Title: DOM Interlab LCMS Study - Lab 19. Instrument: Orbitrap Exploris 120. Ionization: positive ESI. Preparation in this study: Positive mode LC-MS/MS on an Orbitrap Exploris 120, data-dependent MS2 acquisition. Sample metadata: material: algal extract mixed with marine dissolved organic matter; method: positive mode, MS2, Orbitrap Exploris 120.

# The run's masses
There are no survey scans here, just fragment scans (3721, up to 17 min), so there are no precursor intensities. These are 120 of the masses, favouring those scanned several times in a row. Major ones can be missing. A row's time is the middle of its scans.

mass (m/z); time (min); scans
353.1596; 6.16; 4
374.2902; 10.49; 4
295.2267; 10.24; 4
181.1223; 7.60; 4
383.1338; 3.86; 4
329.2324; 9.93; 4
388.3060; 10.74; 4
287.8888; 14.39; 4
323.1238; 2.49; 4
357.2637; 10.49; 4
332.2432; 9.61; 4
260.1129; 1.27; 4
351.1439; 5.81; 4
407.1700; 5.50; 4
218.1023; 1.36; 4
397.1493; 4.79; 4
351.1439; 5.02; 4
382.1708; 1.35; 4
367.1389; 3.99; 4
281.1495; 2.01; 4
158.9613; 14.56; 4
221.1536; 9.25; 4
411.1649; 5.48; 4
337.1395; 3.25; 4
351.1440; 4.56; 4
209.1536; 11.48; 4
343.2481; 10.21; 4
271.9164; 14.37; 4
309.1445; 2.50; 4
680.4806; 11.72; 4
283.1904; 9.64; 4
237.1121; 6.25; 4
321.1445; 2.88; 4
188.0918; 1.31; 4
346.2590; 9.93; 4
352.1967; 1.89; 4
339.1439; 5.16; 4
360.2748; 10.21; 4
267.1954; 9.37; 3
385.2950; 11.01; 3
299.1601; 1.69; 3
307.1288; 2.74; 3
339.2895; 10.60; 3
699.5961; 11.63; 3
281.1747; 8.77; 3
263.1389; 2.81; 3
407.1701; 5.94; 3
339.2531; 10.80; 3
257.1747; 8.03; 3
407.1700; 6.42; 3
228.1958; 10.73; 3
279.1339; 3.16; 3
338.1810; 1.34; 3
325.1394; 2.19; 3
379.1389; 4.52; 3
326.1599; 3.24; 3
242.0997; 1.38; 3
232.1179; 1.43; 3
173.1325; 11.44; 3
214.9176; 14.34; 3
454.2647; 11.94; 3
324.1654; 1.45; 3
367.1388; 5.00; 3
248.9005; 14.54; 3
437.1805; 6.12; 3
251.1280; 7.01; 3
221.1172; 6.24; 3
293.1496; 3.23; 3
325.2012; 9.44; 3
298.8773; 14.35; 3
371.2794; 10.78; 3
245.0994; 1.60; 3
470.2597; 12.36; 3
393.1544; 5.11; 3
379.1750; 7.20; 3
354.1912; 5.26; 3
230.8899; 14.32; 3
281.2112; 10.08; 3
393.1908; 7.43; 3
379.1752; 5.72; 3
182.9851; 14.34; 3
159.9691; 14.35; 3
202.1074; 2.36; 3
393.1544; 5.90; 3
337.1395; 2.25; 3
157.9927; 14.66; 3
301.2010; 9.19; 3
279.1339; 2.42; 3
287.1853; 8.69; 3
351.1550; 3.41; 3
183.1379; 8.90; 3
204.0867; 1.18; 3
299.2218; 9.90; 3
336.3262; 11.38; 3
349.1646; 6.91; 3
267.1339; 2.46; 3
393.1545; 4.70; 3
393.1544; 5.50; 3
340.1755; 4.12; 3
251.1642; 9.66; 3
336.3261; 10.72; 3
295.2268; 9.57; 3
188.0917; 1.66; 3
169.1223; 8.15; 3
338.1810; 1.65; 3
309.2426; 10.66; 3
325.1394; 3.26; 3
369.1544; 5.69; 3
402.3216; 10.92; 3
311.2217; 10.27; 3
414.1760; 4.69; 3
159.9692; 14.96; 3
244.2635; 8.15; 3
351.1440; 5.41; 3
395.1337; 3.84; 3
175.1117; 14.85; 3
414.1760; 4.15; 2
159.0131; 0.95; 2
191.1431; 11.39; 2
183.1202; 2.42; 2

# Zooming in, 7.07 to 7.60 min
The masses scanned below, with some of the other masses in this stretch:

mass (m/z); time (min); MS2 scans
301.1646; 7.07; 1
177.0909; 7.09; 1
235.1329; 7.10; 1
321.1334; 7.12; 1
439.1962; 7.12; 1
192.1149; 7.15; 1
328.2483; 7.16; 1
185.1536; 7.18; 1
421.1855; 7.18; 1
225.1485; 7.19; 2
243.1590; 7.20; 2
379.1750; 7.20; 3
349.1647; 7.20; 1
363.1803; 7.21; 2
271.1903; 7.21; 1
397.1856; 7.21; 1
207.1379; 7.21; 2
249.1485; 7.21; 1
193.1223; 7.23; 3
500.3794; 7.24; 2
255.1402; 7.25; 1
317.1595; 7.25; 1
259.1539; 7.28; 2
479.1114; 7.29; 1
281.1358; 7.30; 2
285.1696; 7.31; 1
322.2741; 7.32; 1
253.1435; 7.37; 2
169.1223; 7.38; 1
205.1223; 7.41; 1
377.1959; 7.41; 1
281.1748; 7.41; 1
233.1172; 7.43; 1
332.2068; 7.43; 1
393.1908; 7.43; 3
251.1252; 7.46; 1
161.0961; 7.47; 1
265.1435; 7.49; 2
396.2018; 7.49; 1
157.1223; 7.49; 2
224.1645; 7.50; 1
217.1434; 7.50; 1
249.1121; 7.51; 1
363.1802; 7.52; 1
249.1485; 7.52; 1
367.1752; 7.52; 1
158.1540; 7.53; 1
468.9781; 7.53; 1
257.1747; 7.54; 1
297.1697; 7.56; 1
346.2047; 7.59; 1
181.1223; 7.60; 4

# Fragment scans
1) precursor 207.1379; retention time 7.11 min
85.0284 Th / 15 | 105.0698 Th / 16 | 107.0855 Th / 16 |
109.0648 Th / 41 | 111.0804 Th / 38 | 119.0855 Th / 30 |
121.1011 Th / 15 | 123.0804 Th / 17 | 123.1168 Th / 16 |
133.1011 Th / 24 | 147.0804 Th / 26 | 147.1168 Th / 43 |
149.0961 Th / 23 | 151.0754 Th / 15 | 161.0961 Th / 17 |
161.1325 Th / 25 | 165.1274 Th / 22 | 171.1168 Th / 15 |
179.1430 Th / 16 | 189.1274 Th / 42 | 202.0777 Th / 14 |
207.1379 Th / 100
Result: The ion is C13H19O2+.
Peak formulas, by exact mass: 207.1379: C13H19O2+ precursor; 189.1274: C13H17O+; 179.1430: C12H19O+; 171.1168: C13H15+; 165.1274: C11H17O+; 161.1325: C12H17+; 161.0961: C11H13O+; 151.0754: C9H11O2+; 149.0961: C10H13O+; 147.1168: C11H15+; 147.0804: C10H11O+; 133.1011: C10H13+; 123.1168: C9H15+; 119.0855: C9H11+; 111.0804: C7H11O+; 109.0648: C7H9O+; 107.0855: C8H11+; 105.0698: C8H9+; 85.0284: C4H5O2+

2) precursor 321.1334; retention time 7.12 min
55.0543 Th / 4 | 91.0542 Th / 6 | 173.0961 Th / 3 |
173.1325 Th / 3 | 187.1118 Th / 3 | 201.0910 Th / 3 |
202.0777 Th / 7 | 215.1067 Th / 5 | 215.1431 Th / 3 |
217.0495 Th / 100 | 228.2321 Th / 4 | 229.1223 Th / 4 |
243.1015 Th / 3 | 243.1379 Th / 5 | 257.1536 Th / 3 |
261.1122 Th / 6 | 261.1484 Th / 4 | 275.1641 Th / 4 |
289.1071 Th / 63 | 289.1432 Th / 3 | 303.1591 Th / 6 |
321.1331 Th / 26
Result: Likely formula C17H20O6 ([M+H]+, ion C17H21O6+).
Peak formulas, by exact mass: 321.1331: C17H21O6+ precursor; 289.1071: C16H17O5+; 261.1122: C15H17O4+; 243.1379: C16H19O2+; 217.0495: C12H9O4+; 215.1067: C14H15O2+; 91.0542: C7H7+

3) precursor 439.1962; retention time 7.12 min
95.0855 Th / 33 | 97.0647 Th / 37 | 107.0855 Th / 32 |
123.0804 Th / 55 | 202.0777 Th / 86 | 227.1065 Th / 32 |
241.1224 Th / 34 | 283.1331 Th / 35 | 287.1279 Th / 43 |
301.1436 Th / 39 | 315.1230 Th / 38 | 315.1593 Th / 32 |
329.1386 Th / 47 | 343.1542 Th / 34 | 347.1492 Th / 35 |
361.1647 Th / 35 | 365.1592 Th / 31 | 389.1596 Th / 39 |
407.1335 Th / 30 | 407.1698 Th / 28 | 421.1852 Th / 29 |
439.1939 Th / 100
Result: Best ion formula, uncertain: C22H31O9+.
Peak formulas, by exact mass: 439.1939: C22H31O9+ precursor; 421.1852: C22H29O8+; 407.1698: C21H27O8+; 389.1596: C21H25O7+; 365.1592: C19H25O7+; 361.1647: C20H25O6+; 347.1492: C19H23O6+; 343.1542: C20H23O5+; 329.1386: C19H21O5+; 315.1593: C19H23O4+; 301.1436: C18H21O4+; 287.1279: C17H19O4+; 241.1224: C16H17O2+; 227.1065: C15H15O2+; 107.0855: C8H11+; 97.0647: C6H9O+; 95.0855: C7H11+

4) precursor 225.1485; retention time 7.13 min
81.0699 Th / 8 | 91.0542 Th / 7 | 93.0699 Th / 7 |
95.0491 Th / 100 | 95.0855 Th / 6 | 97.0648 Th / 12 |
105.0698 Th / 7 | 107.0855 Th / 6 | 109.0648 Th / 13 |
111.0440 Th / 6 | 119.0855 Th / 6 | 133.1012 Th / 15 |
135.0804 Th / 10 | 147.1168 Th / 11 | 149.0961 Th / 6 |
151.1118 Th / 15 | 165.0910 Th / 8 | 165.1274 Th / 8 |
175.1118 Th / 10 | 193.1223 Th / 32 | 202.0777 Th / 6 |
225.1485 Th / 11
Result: Likely formula C13H20O3 ([M+H]+, ion C13H21O3+).
Peak formulas, by exact mass: 225.1485: C13H21O3+ precursor; 193.1223: C12H17O2+; 175.1118: C12H15O+; 165.1274: C11H17O+; 165.0910: C10H13O2+; 151.1118: C10H15O+; 149.0961: C10H13O+; 147.1168: C11H15+; 135.0804: C9H11O+; 133.1012: C10H13+; 119.0855: C9H11+; 111.0440: C6H7O2+; 109.0648: C7H9O+; 107.0855: C8H11+; 105.0698: C8H9+; 97.0648: C6H9O+; 95.0855: C7H11+; 95.0491: C6H7O+; 93.0699: C7H9+; 91.0542: C7H7+; 81.0699: C6H9+

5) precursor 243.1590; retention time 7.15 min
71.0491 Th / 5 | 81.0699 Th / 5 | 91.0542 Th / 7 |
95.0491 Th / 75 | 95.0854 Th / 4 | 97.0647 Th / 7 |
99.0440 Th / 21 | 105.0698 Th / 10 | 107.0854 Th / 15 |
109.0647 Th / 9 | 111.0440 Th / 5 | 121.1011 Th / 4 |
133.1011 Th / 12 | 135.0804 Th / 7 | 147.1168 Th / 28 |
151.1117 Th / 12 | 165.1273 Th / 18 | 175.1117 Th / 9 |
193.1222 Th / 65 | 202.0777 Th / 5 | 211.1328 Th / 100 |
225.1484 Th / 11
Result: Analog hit: Methyl jasmonate | CCC=CCC1C(=O)CCC1CC(=O)OC | [M+H]+ | delta +18.0106 | +H2O. (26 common, 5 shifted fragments) That gives C13H23O4+. The link is tentative.
Peak formulas, by exact mass: 225.1484: C13H21O3+; 211.1328: C12H19O3+; 193.1222: C12H17O2+; 175.1117: C12H15O+; 165.1273: C11H17O+; 151.1117: C10H15O+; 147.1168: C11H15+; 133.1011: C10H13+; 109.0647: C7H9O+; 107.0854: C8H11+; 105.0698: C8H9+; 97.0647: C6H9O+; 95.0854: C7H11+; 95.0491: C6H7O+; 91.0542: C7H7+; 81.0699: C6H9+

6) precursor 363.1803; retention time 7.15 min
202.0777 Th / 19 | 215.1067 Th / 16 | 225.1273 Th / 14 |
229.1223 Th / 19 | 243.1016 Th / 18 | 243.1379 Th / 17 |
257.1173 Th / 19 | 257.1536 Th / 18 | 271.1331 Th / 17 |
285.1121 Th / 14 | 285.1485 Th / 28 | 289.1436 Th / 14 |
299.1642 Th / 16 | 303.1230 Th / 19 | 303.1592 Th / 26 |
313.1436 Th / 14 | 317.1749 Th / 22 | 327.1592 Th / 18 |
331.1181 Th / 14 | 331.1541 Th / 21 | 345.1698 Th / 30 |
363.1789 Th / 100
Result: The ion is C20H27O6+.
Peak formulas, by exact mass: 363.1789: C20H27O6+ precursor; 345.1698: C20H25O5+; 331.1541: C19H23O5+; 327.1592: C20H23O4+; 317.1749: C19H25O4+; 313.1436: C19H21O4+; 303.1592: C18H23O4+; 303.1230: C17H19O5+; 299.1642: C19H23O3+; 289.1436: C17H21O4+; 285.1485: C18H21O3+; 285.1121: C17H17O4+; 271.1331: C17H19O3+; 257.1536: C17H21O2+; 257.1173: C16H17O3+; 243.1379: C16H19O2+; 243.1016: C15H15O3+; 229.1223: C15H17O2+; 225.1273: C16H17O+; 215.1067: C14H15O2+

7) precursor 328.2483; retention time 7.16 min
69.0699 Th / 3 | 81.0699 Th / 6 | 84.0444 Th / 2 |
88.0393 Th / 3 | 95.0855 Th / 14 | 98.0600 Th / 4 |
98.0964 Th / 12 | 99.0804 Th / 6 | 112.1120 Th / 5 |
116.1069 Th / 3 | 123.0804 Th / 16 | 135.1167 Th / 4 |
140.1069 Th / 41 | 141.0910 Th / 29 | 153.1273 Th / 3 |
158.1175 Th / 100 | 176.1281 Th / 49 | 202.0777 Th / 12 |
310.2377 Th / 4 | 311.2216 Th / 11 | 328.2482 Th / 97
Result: Level 3: C18H33NO4 | [M+H]+ | CC(C)CC1NC(=O)CCCCCCCC(C)OC(=O)CC1O or isomer.
Peak formulas, by exact mass: 328.2482: C18H34NO4+ precursor; 310.2377: C18H32NO3+; 176.1281: C8H18NO3+; 158.1175: C8H16NO2+; 140.1069: C8H14NO+; 135.1167: C10H15+; 116.1069: C6H14NO+; 112.1120: C7H14N+

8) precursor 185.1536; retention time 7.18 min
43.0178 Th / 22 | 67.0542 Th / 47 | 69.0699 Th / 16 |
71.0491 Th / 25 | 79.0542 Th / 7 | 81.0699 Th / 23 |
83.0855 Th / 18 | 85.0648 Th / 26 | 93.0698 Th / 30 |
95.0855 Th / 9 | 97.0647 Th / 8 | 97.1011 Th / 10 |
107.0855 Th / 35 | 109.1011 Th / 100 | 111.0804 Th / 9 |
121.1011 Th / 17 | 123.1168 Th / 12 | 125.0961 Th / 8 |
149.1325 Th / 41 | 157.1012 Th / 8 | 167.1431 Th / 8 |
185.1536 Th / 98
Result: Likely formula C11H20O2 ([M+H]+, ion C11H21O2+).
Peak formulas, by exact mass: 185.1536: C11H21O2+ precursor; 167.1431: C11H19O+; 149.1325: C11H17+; 125.0961: C8H13O+; 123.1168: C9H15+; 111.0804: C7H11O+; 109.1011: C8H13+; 107.0855: C8H11+; 97.1011: C7H13+; 97.0647: C6H9O+; 95.0855: C7H11+; 93.0698: C7H9+; 85.0648: C5H9O+; 83.0855: C6H11+; 81.0699: C6H9+; 79.0542: C6H7+; 71.0491: C4H7O+; 69.0699: C5H9+; 67.0542: C5H7+; 43.0178: C2H3O+

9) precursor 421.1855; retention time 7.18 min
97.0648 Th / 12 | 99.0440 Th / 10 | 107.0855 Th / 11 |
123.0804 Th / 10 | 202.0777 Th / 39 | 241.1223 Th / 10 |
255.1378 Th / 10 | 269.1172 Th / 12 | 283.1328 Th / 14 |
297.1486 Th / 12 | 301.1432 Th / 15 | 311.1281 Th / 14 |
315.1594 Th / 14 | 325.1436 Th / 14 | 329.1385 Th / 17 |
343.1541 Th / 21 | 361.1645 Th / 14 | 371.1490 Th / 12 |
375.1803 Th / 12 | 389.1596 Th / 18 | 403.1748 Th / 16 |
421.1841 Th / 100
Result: The ion is C22H29O8+.
Peak formulas, by exact mass: 421.1841: C22H29O8+ precursor; 403.1748: C22H27O7+; 389.1596: C21H25O7+; 375.1803: C21H27O6+; 371.1490: C21H23O6+; 361.1645: C20H25O6+; 343.1541: C20H23O5+; 329.1385: C19H21O5+; 325.1436: C20H21O4+; 315.1594: C19H23O4+; 311.1281: C19H19O4+; 301.1432: C18H21O4+; 297.1486: C19H21O3+; 283.1328: C18H19O3+; 269.1172: C17H17O3+; 255.1378: C17H19O2+; 241.1223: C16H17O2+; 107.0855: C8H11+; 99.0440: C5H7O2+; 97.0648: C6H9O+

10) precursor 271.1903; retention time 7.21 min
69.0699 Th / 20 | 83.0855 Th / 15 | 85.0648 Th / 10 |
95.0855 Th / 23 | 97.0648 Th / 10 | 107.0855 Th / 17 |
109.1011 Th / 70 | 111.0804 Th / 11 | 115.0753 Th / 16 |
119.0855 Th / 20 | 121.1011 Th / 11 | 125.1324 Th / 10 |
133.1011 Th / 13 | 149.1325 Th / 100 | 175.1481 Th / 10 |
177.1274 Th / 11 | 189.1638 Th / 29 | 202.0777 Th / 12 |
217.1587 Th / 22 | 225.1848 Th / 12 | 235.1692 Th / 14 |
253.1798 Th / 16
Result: Likely formula C15H26O4 ([M+H]+, ion C15H27O4+).
Peak formulas, by exact mass: 253.1798: C15H25O3+; 235.1692: C15H23O2+; 225.1848: C14H25O2+; 217.1587: C15H21O+; 189.1638: C14H21+; 177.1274: C12H17O+; 175.1481: C13H19+; 149.1325: C11H17+; 133.1011: C10H13+; 125.1324: C9H17+; 119.0855: C9H11+; 115.0753: C6H11O2+; 111.0804: C7H11O+; 109.1011: C8H13+; 107.0855: C8H11+; 97.0648: C6H9O+; 95.0855: C7H11+; 85.0648: C5H9O+; 83.0855: C6H11+; 69.0699: C5H9+

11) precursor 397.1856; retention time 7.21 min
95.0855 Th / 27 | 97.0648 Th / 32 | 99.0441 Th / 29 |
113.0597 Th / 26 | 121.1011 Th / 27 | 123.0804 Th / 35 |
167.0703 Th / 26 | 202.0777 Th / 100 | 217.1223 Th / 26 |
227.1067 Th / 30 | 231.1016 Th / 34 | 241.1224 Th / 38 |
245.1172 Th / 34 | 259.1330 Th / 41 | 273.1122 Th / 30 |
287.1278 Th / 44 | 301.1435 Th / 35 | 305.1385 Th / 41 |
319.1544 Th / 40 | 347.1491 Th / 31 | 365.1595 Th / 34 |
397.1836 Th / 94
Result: Best ion formula, uncertain: C20H29O8+.
Peak formulas, by exact mass: 397.1836: C20H29O8+ precursor; 365.1595: C19H25O7+; 347.1491: C19H23O6+; 319.1544: C18H23O5+; 305.1385: C17H21O5+; 301.1435: C18H21O4+; 287.1278: C17H19O4+; 259.1330: C16H19O3+; 245.1172: C15H17O3+; 231.1016: C14H15O3+; 217.1223: C14H17O2+; 167.0703: C9H11O3+; 113.0597: C6H9O2+; 99.0441: C5H7O2+; 97.0648: C6H9O+; 95.0855: C7H11+

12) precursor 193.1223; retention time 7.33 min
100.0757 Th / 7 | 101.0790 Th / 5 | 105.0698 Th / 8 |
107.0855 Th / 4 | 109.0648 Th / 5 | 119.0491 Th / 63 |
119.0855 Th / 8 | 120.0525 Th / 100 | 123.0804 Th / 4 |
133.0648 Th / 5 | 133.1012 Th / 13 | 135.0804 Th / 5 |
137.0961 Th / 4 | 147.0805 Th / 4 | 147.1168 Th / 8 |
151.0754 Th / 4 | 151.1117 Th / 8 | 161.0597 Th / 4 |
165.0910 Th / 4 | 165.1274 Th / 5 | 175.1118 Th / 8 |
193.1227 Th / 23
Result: The ion is C12H17O2+.

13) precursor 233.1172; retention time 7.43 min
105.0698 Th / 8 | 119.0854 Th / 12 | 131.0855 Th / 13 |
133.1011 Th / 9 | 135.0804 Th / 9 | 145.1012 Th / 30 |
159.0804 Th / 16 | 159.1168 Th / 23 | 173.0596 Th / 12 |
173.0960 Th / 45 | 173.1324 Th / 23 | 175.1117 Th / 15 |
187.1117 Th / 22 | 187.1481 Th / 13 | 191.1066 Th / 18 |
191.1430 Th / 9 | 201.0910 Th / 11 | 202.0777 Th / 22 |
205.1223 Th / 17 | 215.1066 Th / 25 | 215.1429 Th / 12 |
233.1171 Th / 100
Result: The ion is C14H17O3+.
Peak formulas, by exact mass: 233.1171: C14H17O3+ precursor; 215.1066: C14H15O2+; 205.1223: C13H17O2+; 201.0910: C13H13O2+; 191.1066: C12H15O2+; 187.1117: C13H15O+; 175.1117: C12H15O+; 173.0960: C12H13O+; 173.0596: C11H9O2+; 159.1168: C12H15+; 159.0804: C11H11O+; 145.1012: C11H13+; 135.0804: C9H11O+; 133.1011: C10H13+; 131.0855: C10H11+; 119.0854: C9H11+; 105.0698: C8H9+

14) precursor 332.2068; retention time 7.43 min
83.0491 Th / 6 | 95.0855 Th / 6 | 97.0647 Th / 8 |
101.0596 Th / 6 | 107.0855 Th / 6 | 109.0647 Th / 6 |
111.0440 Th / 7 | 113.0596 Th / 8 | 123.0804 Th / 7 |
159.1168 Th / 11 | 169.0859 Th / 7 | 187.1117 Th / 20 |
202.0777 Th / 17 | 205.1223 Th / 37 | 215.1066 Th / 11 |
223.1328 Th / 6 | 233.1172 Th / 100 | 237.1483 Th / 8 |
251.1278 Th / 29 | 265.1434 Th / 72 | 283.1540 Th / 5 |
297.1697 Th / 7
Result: Likely formula C16H26O6 ([M+NH4]+, ion C16H30NO6+).
Peak formulas, by exact mass: 297.1697: C16H25O5+; 283.1540: C15H23O5+; 265.1434: C15H21O4+; 251.1278: C14H19O4+; 237.1483: C14H21O3+; 233.1172: C14H17O3+; 223.1328: C13H19O3+; 215.1066: C14H15O2+; 205.1223: C13H17O2+; 187.1117: C13H15O+; 169.0859: C9H13O3+; 159.1168: C12H15+; 113.0596: C6H9O2+; 111.0440: C6H7O2+; 109.0647: C7H9O+; 107.0855: C8H11+; 101.0596: C5H9O2+; 97.0647: C6H9O+; 95.0855: C7H11+; 83.0491: C5H7O+

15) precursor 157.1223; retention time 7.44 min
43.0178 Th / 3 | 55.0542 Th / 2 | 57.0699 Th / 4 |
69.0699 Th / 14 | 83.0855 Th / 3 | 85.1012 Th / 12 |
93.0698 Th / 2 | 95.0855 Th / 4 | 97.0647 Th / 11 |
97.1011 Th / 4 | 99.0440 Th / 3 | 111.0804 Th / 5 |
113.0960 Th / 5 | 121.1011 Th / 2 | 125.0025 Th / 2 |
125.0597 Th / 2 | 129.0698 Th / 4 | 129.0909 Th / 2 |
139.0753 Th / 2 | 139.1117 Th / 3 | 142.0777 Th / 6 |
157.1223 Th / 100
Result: Likely formula C9H16O2 ([M+H]+, ion C9H17O2+).
Peak formulas, by exact mass: 157.1223: C9H17O2+ precursor; 139.1117: C9H15O+; 129.0909: C7H13O2+; 113.0960: C7H13O+; 111.0804: C7H11O+; 99.0440: C5H7O2+; 97.1011: C7H13+; 97.0647: C6H9O+; 95.0855: C7H11+; 93.0698: C7H9+; 85.1012: C6H13+; 83.0855: C6H11+; 69.0699: C5H9+; 57.0699: C4H9+; 55.0542: C4H7+; 43.0178: C2H3O+

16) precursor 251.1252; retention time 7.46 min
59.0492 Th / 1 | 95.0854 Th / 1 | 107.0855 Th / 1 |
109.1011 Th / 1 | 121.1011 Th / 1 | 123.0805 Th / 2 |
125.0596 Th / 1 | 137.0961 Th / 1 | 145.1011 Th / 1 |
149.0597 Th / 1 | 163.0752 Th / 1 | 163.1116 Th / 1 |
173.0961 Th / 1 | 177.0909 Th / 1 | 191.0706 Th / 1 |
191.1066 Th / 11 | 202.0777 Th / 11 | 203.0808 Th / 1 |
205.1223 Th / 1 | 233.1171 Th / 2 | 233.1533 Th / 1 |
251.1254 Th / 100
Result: Likely formula C12H20O4 ([M+Na]+, ion C12H20NaO4+). This ion alone may not settle the call.
Peak formulas, by exact mass: 251.1254: C12H20NaO4+ precursor; 191.1066: C12H15O2+; 177.0909: C11H13O2+; 173.0961: C12H13O+; 163.1116: C11H15O+; 163.0752: C10H11O2+; 149.0597: C9H9O2+; 145.1011: C11H13+; 137.0961: C9H13O+; 125.0596: C7H9O2+; 109.1011: C8H13+; 107.0855: C8H11+; 95.0854: C7H11+; 59.0492: C3H7O+

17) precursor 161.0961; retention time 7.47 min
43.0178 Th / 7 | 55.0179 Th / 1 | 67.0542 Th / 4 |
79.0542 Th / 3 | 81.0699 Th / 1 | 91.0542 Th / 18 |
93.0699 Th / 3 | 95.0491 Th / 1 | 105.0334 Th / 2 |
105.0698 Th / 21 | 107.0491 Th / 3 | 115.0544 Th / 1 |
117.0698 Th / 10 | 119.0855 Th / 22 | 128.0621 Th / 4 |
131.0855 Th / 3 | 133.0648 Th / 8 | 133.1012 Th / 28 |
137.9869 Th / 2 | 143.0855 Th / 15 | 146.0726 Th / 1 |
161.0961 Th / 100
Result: The ion is C11H13O+.
Peak formulas, by exact mass: 161.0961: C11H13O+ precursor; 143.0855: C11H11+; 133.1012: C10H13+; 133.0648: C9H9O+; 131.0855: C10H11+; 128.0621: C10H8+•; 119.0855: C9H11+; 117.0698: C9H9+; 107.0491: C7H7O+; 105.0698: C8H9+; 105.0334: C7H5O+; 95.0491: C6H7O+; 93.0699: C7H9+; 91.0542: C7H7+; 79.0542: C6H7+; 67.0542: C5H7+; 55.0179: C3H3O+; 43.0178: C2H3O+

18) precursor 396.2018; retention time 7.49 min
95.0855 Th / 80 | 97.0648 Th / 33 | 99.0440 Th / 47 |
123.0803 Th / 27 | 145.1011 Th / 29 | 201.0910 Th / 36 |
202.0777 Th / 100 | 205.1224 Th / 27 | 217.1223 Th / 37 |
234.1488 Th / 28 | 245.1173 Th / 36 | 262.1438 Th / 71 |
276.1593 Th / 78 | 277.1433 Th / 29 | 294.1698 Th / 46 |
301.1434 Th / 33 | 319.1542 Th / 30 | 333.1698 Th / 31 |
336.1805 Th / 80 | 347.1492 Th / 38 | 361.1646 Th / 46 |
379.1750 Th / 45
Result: The ion is C20H30NO7+. Likely class: Carboxylic acids and derivatives.
Peak formulas, by exact mass: 379.1750: C20H27O7+; 361.1646: C20H25O6+; 347.1492: C19H23O6+; 336.1805: C18H26NO5+; 333.1698: C19H25O5+; 319.1542: C18H23O5+; 301.1434: C18H21O4+; 294.1698: C16H24NO4+; 277.1433: C16H21O4+; 276.1593: C16H22NO3+; 262.1438: C15H20NO3+; 245.1173: C15H17O3+; 234.1488: C14H20NO2+; 217.1223: C14H17O2+; 205.1224: C13H17O2+; 201.0910: C13H13O2+; 145.1011: C11H13+; 99.0440: C5H7O2+; 97.0648: C6H9O+; 95.0855: C7H11+

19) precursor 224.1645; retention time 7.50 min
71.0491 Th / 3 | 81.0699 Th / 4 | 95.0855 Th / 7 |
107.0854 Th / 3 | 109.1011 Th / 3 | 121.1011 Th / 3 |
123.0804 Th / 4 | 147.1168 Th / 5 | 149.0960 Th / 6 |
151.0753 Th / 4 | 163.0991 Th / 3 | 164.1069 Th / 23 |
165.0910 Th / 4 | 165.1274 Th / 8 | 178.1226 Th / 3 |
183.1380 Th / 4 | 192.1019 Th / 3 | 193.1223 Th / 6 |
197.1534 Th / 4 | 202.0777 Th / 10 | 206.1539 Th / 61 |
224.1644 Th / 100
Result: Likely formula C13H21NO2 ([M+H]+, ion C13H22NO2+).
Peak formulas, by exact mass: 224.1644: C13H22NO2+ precursor; 206.1539: C13H20NO+; 197.1534: C12H21O2+; 193.1223: C12H17O2+; 183.1380: C11H19O2+; 178.1226: C11H16NO+; 165.1274: C11H17O+; 165.0910: C10H13O2+; 164.1069: C10H14NO+; 151.0753: C9H11O2+; 149.0960: C10H13O+; 147.1168: C11H15+; 109.1011: C8H13+; 107.0854: C8H11+; 95.0855: C7H11+; 81.0699: C6H9+; 71.0491: C4H7O+

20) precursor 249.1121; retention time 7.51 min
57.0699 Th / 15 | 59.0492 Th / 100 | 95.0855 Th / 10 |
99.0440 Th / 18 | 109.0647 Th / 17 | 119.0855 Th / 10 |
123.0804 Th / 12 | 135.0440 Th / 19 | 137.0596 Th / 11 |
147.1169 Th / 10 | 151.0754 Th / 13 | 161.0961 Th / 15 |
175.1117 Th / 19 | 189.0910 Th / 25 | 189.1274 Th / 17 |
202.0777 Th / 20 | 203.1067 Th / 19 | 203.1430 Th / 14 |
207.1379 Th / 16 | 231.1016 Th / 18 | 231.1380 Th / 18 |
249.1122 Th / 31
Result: The ion is C14H17O4+.
Peak formulas, by exact mass: 249.1122: C14H17O4+ precursor; 231.1016: C14H15O3+; 203.1067: C13H15O2+; 189.0910: C12H13O2+; 175.1117: C12H15O+; 161.0961: C11H13O+; 151.0754: C9H11O2+; 147.1169: C11H15+; 137.0596: C8H9O2+; 135.0440: C8H7O2+; 119.0855: C9H11+; 109.0647: C7H9O+; 99.0440: C5H7O2+; 95.0855: C7H11+; 59.0492: C3H7O+; 57.0699: C4H9+

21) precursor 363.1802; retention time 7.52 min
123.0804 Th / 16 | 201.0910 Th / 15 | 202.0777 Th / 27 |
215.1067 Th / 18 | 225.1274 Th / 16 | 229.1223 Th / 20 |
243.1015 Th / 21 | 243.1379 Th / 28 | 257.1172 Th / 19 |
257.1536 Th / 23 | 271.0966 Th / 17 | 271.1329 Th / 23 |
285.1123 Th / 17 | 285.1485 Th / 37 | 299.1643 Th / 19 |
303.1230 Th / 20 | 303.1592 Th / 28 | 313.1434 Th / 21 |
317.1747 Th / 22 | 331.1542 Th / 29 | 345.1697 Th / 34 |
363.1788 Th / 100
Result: Likely formula C20H26O6 ([M+H]+, ion C20H27O6+).
Peak formulas, by exact mass: 363.1788: C20H27O6+ precursor; 345.1697: C20H25O5+; 331.1542: C19H23O5+; 317.1747: C19H25O4+; 313.1434: C19H21O4+; 303.1592: C18H23O4+; 303.1230: C17H19O5+; 299.1643: C19H23O3+; 285.1485: C18H21O3+; 285.1123: C17H17O4+; 271.1329: C17H19O3+; 257.1536: C17H21O2+; 257.1172: C16H17O3+; 243.1379: C16H19O2+; 243.1015: C15H15O3+; 229.1223: C15H17O2+; 225.1274: C16H17O+; 215.1067: C14H15O2+; 201.0910: C13H13O2+

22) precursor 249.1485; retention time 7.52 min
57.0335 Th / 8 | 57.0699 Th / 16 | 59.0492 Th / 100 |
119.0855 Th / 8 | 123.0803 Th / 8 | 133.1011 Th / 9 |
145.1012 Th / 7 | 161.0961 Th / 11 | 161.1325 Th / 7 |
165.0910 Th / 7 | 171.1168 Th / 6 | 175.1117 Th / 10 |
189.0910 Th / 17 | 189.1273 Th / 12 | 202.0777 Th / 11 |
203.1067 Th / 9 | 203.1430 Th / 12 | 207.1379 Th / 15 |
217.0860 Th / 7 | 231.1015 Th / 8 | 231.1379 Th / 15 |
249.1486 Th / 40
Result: The ion is C15H21O3+.
Peak formulas, by exact mass: 249.1486: C15H21O3+ precursor; 231.1379: C15H19O2+; 207.1379: C13H19O2+; 203.1430: C14H19O+; 203.1067: C13H15O2+; 189.1273: C13H17O+; 189.0910: C12H13O2+; 175.1117: C12H15O+; 171.1168: C13H15+; 165.0910: C10H13O2+; 161.1325: C12H17+; 161.0961: C11H13O+; 145.1012: C11H13+; 133.1011: C10H13+; 119.0855: C9H11+; 59.0492: C3H7O+; 57.0699: C4H9+; 57.0335: C3H5O+

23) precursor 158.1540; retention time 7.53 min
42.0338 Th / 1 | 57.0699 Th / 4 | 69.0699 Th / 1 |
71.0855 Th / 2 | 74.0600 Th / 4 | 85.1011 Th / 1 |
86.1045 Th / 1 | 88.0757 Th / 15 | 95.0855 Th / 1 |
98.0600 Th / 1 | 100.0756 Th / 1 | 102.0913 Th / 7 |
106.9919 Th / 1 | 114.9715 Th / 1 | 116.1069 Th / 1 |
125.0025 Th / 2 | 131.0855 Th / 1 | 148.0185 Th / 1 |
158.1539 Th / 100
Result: Likely formula C9H19NO ([M+H]+, ion C9H20NO+).
Peak formulas, by exact mass: 158.1539: C9H20NO+ precursor; 116.1069: C6H14NO+; 102.0913: C5H12NO+; 88.0757: C4H10NO+; 74.0600: C3H8NO+; 71.0855: C5H11+; 69.0699: C5H9+; 57.0699: C4H9+
Candidates for C9H19NO [M+H]+, with the chance of each: Nonanamide, CCCCCCCCC(N)=O (0.32); other (0.68)

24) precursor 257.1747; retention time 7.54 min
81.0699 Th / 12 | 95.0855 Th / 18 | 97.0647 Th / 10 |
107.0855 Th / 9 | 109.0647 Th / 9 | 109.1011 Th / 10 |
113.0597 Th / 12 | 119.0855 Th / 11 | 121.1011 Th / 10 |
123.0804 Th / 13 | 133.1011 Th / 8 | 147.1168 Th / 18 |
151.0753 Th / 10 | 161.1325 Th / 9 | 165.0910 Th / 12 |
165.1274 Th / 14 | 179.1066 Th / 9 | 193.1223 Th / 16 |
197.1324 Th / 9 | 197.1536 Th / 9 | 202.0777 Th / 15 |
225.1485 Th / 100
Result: Likely formula C14H24O4 ([M+H]+, ion C14H25O4+).
Peak formulas, by exact mass: 225.1485: C13H21O3+; 197.1536: C12H21O2+; 193.1223: C12H17O2+; 179.1066: C11H15O2+; 165.1274: C11H17O+; 161.1325: C12H17+; 147.1168: C11H15+; 133.1011: C10H13+; 119.0855: C9H11+; 113.0597: C6H9O2+; 109.1011: C8H13+; 109.0647: C7H9O+; 107.0855: C8H11+; 97.0647: C6H9O+; 95.0855: C7H11+; 81.0699: C6H9+

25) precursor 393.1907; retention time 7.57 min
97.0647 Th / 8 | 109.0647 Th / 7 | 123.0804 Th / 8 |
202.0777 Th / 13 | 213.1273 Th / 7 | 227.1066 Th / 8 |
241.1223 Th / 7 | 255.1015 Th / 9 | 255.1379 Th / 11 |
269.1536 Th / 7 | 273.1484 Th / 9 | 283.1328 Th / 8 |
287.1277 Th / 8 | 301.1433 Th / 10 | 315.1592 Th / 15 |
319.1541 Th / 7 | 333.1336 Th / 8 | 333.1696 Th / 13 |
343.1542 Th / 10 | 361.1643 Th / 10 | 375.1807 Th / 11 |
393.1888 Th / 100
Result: Likely formula C21H28O7 ([M+H]+, ion C21H29O7+).
Peak formulas, by exact mass: 393.1888: C21H29O7+ precursor; 375.1807: C21H27O6+; 361.1643: C20H25O6+; 343.1542: C20H23O5+; 333.1696: C19H25O5+; 333.1336: C18H21O6+; 319.1541: C18H23O5+; 315.1592: C19H23O4+; 301.1433: C18H21O4+; 287.1277: C17H19O4+; 283.1328: C18H19O3+; 273.1484: C17H21O3+; 269.1536: C18H21O2+; 255.1379: C17H19O2+; 241.1223: C16H17O2+; 227.1066: C15H15O2+; 213.1273: C15H17O+; 109.0647: C7H9O+; 97.0647: C6H9O+

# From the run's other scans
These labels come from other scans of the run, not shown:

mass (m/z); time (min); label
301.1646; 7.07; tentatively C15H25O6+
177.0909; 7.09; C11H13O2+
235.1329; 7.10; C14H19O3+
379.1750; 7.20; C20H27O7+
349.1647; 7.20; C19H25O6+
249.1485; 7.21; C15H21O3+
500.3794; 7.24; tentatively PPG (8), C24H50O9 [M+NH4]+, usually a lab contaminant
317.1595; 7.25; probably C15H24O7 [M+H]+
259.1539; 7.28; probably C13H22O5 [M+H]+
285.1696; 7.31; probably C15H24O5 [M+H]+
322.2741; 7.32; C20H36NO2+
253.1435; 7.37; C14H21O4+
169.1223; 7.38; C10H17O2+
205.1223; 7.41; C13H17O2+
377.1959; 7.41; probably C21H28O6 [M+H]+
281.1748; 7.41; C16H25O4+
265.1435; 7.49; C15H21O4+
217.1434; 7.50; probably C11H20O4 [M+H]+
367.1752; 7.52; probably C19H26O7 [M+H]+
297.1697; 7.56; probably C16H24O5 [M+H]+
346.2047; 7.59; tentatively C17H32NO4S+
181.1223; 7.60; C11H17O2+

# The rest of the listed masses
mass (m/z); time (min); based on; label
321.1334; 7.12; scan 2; probably C17H20O6 [M+H]+
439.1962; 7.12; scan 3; tentatively C22H31O9+
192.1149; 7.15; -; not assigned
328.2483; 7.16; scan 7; tentatively CC(C)CC1NC(=O)CCCCCCCC(C)OC(=O)CC1O or an isomer, C18H33NO4 [M+H]+
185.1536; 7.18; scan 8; probably C11H20O2 [M+H]+
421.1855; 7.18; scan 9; C22H29O8+
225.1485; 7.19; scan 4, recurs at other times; probably C13H20O3 [M+H]+ (perhaps background, or a peak's tail)
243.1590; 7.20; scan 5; C13H23O4+
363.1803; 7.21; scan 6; C20H27O6+
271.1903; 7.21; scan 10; probably C15H26O4 [M+H]+
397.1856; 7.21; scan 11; tentatively C20H29O8+
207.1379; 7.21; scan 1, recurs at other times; C13H19O2+ (perhaps background, or a peak's tail)
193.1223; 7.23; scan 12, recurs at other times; probably C12H17O2+ (perhaps background, or a peak's tail)
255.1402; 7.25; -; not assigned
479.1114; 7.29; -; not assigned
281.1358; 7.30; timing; probably [M+Na]+ of the molecule that gives 259.1539 (C13H22O5)
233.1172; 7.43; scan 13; C14H17O3+
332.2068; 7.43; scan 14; probably C16H26O6 [M+NH4]+
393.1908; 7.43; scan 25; probably C21H28O7 [M+H]+
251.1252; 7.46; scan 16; probably C12H20O4 [M+Na]+
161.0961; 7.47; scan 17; C11H13O+
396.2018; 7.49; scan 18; C20H30NO7+
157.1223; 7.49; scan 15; probably C9H16O2 [M+H]+
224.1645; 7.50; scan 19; probably C13H21NO2 [M+H]+
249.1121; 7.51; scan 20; C14H17O4+
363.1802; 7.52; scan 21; probably C20H26O6 [M+H]+
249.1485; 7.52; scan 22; C15H21O3+
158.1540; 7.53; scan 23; probably C9H19NO [M+H]+
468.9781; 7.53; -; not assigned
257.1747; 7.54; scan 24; probably C14H24O4 [M+H]+

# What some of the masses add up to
- At 7.28 min, 2 masses probably come from one molecule, C13H22O5: 259.1539 [M+H]+ and 281.1358 [M+Na]+.